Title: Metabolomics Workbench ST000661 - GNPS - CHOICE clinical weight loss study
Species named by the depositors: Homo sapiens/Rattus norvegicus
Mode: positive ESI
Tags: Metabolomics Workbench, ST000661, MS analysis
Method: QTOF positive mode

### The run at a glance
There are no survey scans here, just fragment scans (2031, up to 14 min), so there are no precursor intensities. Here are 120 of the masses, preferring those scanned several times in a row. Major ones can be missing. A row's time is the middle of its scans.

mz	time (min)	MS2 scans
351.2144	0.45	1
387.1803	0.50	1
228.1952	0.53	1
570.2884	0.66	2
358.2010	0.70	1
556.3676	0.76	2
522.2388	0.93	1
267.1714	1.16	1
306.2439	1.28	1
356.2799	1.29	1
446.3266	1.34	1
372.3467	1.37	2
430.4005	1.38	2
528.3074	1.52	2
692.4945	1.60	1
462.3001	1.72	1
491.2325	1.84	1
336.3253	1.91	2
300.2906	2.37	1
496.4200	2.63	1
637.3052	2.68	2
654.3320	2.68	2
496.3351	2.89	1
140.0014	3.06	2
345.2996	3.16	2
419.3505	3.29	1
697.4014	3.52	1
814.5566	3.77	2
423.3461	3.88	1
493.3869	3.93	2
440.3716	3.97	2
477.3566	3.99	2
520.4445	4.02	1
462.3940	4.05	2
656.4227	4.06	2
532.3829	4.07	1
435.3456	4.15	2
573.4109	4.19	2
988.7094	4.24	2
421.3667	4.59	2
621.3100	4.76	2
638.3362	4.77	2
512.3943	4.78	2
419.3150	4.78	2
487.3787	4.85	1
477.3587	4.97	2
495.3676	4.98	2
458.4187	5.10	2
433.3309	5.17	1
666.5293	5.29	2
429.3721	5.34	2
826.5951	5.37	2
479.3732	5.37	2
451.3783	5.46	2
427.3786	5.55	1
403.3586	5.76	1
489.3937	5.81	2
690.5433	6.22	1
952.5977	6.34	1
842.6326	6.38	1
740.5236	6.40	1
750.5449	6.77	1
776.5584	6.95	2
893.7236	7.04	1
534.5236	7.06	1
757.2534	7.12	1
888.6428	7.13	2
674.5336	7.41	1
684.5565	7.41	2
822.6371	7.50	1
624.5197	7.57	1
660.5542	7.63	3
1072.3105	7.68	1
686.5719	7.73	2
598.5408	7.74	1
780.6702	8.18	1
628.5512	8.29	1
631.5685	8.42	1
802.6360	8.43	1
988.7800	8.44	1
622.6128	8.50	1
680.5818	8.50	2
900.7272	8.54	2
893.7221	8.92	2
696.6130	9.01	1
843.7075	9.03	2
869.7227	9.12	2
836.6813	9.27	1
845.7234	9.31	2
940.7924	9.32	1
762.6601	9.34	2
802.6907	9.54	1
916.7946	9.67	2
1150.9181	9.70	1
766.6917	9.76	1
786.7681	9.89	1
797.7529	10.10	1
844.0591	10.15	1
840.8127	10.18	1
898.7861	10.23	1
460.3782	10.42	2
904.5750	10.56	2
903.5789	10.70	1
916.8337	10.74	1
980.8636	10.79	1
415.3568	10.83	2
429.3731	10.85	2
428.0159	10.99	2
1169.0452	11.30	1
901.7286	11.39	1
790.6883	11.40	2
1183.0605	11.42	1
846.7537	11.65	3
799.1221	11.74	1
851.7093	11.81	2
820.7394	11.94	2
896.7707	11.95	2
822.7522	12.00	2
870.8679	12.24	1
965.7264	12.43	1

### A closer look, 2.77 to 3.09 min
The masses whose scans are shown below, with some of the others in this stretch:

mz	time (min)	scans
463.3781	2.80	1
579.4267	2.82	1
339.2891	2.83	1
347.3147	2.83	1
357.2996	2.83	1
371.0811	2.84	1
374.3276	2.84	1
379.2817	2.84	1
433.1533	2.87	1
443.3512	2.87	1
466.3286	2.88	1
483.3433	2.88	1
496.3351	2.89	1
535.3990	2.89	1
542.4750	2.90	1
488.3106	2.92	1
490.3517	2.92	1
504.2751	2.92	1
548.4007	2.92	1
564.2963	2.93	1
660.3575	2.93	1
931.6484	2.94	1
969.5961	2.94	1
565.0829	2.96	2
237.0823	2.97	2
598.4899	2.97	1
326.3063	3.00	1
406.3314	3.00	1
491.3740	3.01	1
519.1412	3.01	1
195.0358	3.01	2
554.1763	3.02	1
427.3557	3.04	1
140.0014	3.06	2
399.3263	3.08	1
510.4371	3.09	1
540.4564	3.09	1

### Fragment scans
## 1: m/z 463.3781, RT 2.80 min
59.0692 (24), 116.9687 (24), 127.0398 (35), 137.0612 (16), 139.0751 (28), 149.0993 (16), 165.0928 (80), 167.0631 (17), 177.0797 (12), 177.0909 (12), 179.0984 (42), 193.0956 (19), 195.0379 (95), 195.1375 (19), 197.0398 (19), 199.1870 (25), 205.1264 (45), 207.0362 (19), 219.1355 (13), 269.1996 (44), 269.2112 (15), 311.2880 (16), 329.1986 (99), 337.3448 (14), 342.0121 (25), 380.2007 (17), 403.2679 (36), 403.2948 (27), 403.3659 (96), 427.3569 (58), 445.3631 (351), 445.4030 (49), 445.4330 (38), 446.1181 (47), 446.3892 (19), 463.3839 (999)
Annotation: Mass differences fit 2 H2O to 427.3569. Fragments with one fitting formula: 127.0398 C6H7O3+.

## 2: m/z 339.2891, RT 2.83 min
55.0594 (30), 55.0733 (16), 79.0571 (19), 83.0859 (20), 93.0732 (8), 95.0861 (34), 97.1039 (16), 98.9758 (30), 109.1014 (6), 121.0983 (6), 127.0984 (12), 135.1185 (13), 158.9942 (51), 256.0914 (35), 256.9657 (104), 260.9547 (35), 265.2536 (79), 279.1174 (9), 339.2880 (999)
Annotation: Tentative composition C21H39O3+. Possibly formed in the source.

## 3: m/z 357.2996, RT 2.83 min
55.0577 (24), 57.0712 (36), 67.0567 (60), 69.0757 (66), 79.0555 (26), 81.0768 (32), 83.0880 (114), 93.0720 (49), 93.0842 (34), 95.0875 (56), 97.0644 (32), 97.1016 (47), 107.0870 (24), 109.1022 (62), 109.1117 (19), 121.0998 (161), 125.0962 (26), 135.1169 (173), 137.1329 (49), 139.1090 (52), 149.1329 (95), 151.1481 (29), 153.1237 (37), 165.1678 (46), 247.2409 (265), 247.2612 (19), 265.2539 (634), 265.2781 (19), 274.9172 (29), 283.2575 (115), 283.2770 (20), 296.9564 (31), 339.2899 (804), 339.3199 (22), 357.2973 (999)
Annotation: C21H40O4, seen as [M+H]+: MG 18:1. Double-bond position and branching are not determined. Belongs to monoacylglycerol.
Peak assignments: m/z 357.2973 precursor; m/z 339.2899 C21H39O3+ (loss of H2O); m/z 265.2539 C18H33O+ (loss of C3H8O3); m/z 151.1481 C11H19+; m/z 149.1329 C11H17+; m/z 137.1329 C10H17+; m/z 135.1169 C10H15+; m/z 125.0962 C8H13O+; m/z 109.1022 C8H13+; m/z 97.1016 C7H13+; m/z 97.0644 C6H9O+

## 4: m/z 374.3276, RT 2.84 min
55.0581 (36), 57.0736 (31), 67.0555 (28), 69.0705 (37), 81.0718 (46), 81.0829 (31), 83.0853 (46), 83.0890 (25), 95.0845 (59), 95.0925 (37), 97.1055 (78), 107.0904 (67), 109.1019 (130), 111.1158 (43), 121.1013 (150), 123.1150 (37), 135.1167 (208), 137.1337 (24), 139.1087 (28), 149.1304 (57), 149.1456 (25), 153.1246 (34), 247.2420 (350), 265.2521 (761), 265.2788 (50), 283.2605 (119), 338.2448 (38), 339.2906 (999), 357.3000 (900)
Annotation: Comes out with scan 3, and together they fit one molecule, C21H40O4, as [M+H]+ there and [M+NH4]+ here. Probably MG 18:1, C21H40O4, as [M+NH4]+. Confidence 0.90.
Peak assignments: m/z 357.3000 C21H41O4+ (loss of NH3); m/z 339.2906 C21H39O3+ (loss of H2O + NH3); m/z 265.2521 C18H33O+; m/z 247.2420 C18H31+; m/z 135.1167 C10H15+; m/z 121.1013 C9H13+; m/z 109.1019 C8H13+; m/z 83.0853 C6H11+

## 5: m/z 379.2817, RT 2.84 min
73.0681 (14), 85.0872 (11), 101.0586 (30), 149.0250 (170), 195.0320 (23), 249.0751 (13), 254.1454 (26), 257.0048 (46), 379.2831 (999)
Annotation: Elutes with scan 3, and together they fit one molecule, C21H40O4, as [M+H]+ there and [M+Na]+ here. So this ion is probably C21H40NaO4+.

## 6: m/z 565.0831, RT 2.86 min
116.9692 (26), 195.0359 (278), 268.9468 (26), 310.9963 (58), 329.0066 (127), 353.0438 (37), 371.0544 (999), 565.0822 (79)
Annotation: Formula candidates: C16H27N2O16P2+, score 0.21.

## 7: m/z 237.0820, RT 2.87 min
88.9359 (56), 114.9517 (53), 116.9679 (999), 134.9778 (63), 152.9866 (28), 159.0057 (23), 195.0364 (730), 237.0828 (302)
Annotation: Likely inorganic or metal-containing ion. Confidence 0.93.

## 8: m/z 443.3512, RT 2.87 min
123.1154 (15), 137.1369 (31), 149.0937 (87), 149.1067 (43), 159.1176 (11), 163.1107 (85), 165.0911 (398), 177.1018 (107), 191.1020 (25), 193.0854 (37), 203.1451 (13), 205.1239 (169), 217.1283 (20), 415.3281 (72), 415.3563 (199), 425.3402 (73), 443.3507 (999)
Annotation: Tentative composition C29H47O3+. Confidence 0.79. Likely class: Prenol lipids.
Peak assignments: m/z 443.3507 precursor; m/z 425.3402 C29H45O2+ (loss of H2O); m/z 415.3563 C28H47O2+ (loss of CO); m/z 193.0854 C11H13O3+; m/z 165.0911 C10H13O2+

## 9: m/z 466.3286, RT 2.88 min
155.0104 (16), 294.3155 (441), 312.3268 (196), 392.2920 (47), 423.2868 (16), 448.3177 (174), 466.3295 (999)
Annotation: Ion formula C23H49NO6P+; adduct and structure open. Confidence 1.00. Likely class: Glycerophospholipids.
Peak assignments: m/z 466.3295 precursor; m/z 448.3177 C23H47NO5P+ (loss of H2O); m/z 392.2920 C20H43NO4P+ (loss of C3H6O2); m/z 312.3268 C20H42NO+; m/z 294.3155 C20H40N+

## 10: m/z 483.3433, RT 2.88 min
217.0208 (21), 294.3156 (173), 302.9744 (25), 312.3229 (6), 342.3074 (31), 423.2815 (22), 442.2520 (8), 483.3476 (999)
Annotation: Ion formula C29H48NaO4+; adduct and structure open. Another ion of the same compound would help confirm this.

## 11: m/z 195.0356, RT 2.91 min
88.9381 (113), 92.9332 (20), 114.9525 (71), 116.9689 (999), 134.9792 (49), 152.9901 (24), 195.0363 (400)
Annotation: Likely inorganic or metal-containing ion. Confidence 0.80.

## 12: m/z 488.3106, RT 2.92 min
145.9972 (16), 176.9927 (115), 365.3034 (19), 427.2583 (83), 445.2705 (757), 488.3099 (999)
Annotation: Probably LPE O-18:1, C23H48NO6P, as [M+Na]+. Confidence 0.72.
Peak assignments: m/z 488.3099 precursor; m/z 445.2705 C21H43NaO6P+ (loss of C2H5N); m/z 427.2583 C21H41NaO5P+ (loss of C2H7NO); m/z 176.9927 C3H7NaO5P+

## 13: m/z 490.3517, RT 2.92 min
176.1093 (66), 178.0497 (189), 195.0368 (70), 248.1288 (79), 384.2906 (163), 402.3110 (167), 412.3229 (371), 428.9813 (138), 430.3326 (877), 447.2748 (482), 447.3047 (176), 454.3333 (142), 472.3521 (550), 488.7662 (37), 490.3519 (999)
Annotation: Ion formula C29H48NO5+; adduct and structure open. Confidence 0.94. Likely class: Steroids and steroid derivatives.
Peak assignments: m/z 490.3519 precursor; m/z 454.3333 C29H44NO3+ (loss of 2 H2O); m/z 430.3326 C27H44NO3+ (loss of C2H4O2); m/z 412.3229 C27H42NO2+ (loss of C2H6O3); m/z 384.2906 C25H38NO2+; m/z 248.1288 C14H18NO3+; m/z 178.0497 C9H8NO3+

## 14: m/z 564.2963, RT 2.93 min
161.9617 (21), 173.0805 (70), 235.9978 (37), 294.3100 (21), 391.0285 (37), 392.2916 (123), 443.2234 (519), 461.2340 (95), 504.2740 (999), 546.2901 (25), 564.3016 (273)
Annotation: Mass differences fit C2H4O2 to 504.2740. Formula candidates: C33H42NO7+, score 0.54; C28H47NNaO7S+, score 0.22. Under C33H42NO7+: peaks explained: 504.2740 C31H38NO5+, 461.2340 C29H33O5+, 443.2234 C29H31O4+, 173.0805 C8H13O4+.

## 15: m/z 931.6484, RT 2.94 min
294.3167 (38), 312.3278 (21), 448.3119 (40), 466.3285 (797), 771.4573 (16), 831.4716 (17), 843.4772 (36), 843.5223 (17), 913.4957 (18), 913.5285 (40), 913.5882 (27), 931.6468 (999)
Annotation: Elutes with scan 12, and the two masses fit one molecule, C23H48NO6P, as [M+Na]+ there and [2M+H]+ here. Tentatively the lipid LPE O-18:1 (C23H48NO6P, [2M+H]+). Another ion of the same compound would help confirm this. Confidence 0.64.
Peak assignments: m/z 931.6468 precursor; m/z 466.3285 C23H49NO6P+; m/z 294.3167 C20H40N+

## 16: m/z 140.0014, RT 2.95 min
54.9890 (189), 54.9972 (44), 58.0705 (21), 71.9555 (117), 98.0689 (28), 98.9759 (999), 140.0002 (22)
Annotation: Likely inorganic or metal-containing ion. Confidence 0.80.

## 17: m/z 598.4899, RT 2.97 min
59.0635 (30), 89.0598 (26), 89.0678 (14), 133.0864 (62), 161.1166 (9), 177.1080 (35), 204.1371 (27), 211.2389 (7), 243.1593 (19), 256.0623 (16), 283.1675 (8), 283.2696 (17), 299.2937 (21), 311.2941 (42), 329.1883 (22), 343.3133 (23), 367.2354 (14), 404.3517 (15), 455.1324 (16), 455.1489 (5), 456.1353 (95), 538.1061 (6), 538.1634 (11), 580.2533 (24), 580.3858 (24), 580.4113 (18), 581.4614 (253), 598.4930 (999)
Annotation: Fragments with one fitting formula: 133.0864 C6H13O3+, 89.0598 C4H9O2+.

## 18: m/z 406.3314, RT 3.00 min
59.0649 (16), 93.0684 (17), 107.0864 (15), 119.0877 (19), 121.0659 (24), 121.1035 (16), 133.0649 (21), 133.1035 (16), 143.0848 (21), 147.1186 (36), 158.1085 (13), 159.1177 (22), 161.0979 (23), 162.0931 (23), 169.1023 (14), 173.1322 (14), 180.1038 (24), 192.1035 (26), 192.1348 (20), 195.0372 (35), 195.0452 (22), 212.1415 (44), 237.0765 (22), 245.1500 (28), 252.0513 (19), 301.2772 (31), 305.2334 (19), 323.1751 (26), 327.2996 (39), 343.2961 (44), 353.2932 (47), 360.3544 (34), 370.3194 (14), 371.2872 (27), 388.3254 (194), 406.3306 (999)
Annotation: Likely formula C25H43NO3 ([M+H]+, ion C25H44NO3+).

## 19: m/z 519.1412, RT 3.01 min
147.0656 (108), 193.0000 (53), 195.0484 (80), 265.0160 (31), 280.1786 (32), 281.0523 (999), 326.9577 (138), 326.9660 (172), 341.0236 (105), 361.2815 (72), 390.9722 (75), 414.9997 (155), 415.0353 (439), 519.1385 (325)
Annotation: Likely siloxane background ion. Confidence 0.95.

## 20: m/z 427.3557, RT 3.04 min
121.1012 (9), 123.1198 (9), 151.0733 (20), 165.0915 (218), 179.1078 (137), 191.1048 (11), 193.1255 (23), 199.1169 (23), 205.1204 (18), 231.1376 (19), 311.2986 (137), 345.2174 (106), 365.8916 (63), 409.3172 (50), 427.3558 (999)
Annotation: Tentative composition C29H47O2+. A better scan would help confirm this.

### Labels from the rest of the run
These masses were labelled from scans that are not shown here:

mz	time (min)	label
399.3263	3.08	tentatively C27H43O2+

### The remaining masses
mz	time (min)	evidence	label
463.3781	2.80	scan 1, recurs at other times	not assigned (perhaps background, or a peak's tail)
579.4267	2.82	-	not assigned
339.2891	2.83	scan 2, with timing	probably [M+H-H2O]+ of the molecule that gives 357.2996 (putatively MG 18:1)
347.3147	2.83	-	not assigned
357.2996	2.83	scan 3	putatively MG 18:1, C21H40O4 [M+H]+
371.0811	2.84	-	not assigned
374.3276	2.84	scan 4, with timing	probably [M+NH4]+ of the molecule that gives 357.2996 (putatively MG 18:1)
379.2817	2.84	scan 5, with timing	probably [M+Na]+ of the molecule that gives 357.2996 (putatively MG 18:1)
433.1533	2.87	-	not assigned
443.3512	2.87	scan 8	tentatively C29H47O3+
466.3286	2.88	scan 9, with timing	probably [M+H]+ of the molecule that gives 488.3106 (likely LPE O-18:1)
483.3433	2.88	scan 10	probably C29H48NaO4+
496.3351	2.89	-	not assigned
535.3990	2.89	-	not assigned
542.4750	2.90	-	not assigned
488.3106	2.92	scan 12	likely LPE O-18:1, C23H48NO6P [M+Na]+
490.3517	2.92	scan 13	C29H48NO5+
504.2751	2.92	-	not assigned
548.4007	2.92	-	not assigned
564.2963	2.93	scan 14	not assigned
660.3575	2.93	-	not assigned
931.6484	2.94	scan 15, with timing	probably [2M+H]+ of the molecule that gives 488.3106 (likely LPE O-18:1)
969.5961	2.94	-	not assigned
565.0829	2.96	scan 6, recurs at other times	not assigned (perhaps background, or a peak's tail)
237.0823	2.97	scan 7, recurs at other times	probably an inorganic or metal-containing ion (perhaps background, or a peak's tail)
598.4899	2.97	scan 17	not assigned
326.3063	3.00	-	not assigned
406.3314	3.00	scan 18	probably C25H43NO3 [M+H]+
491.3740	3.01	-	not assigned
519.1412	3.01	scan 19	probably a siloxane background ion
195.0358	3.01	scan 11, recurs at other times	probably an inorganic or metal-containing ion (perhaps background, or a peak's tail)
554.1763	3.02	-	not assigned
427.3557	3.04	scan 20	tentatively C29H47O2+
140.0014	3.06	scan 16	probably an inorganic or metal-containing ion
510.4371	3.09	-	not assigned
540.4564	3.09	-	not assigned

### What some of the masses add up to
- At 2.83 min, 4 masses probably come from one molecule, putatively MG 18:1 (C21H40O4): 357.2996 [M+H]+, 379.2817 [M+Na]+, 374.3276 [M+NH4]+ and 339.2891 [M+H-H2O]+.
- At 2.92 min, 3 masses probably come from one molecule, likely LPE O-18:1 (C23H48NO6P): 488.3106 [M+Na]+, 466.3286 [M+H]+ and 931.6484 [2M+H]+.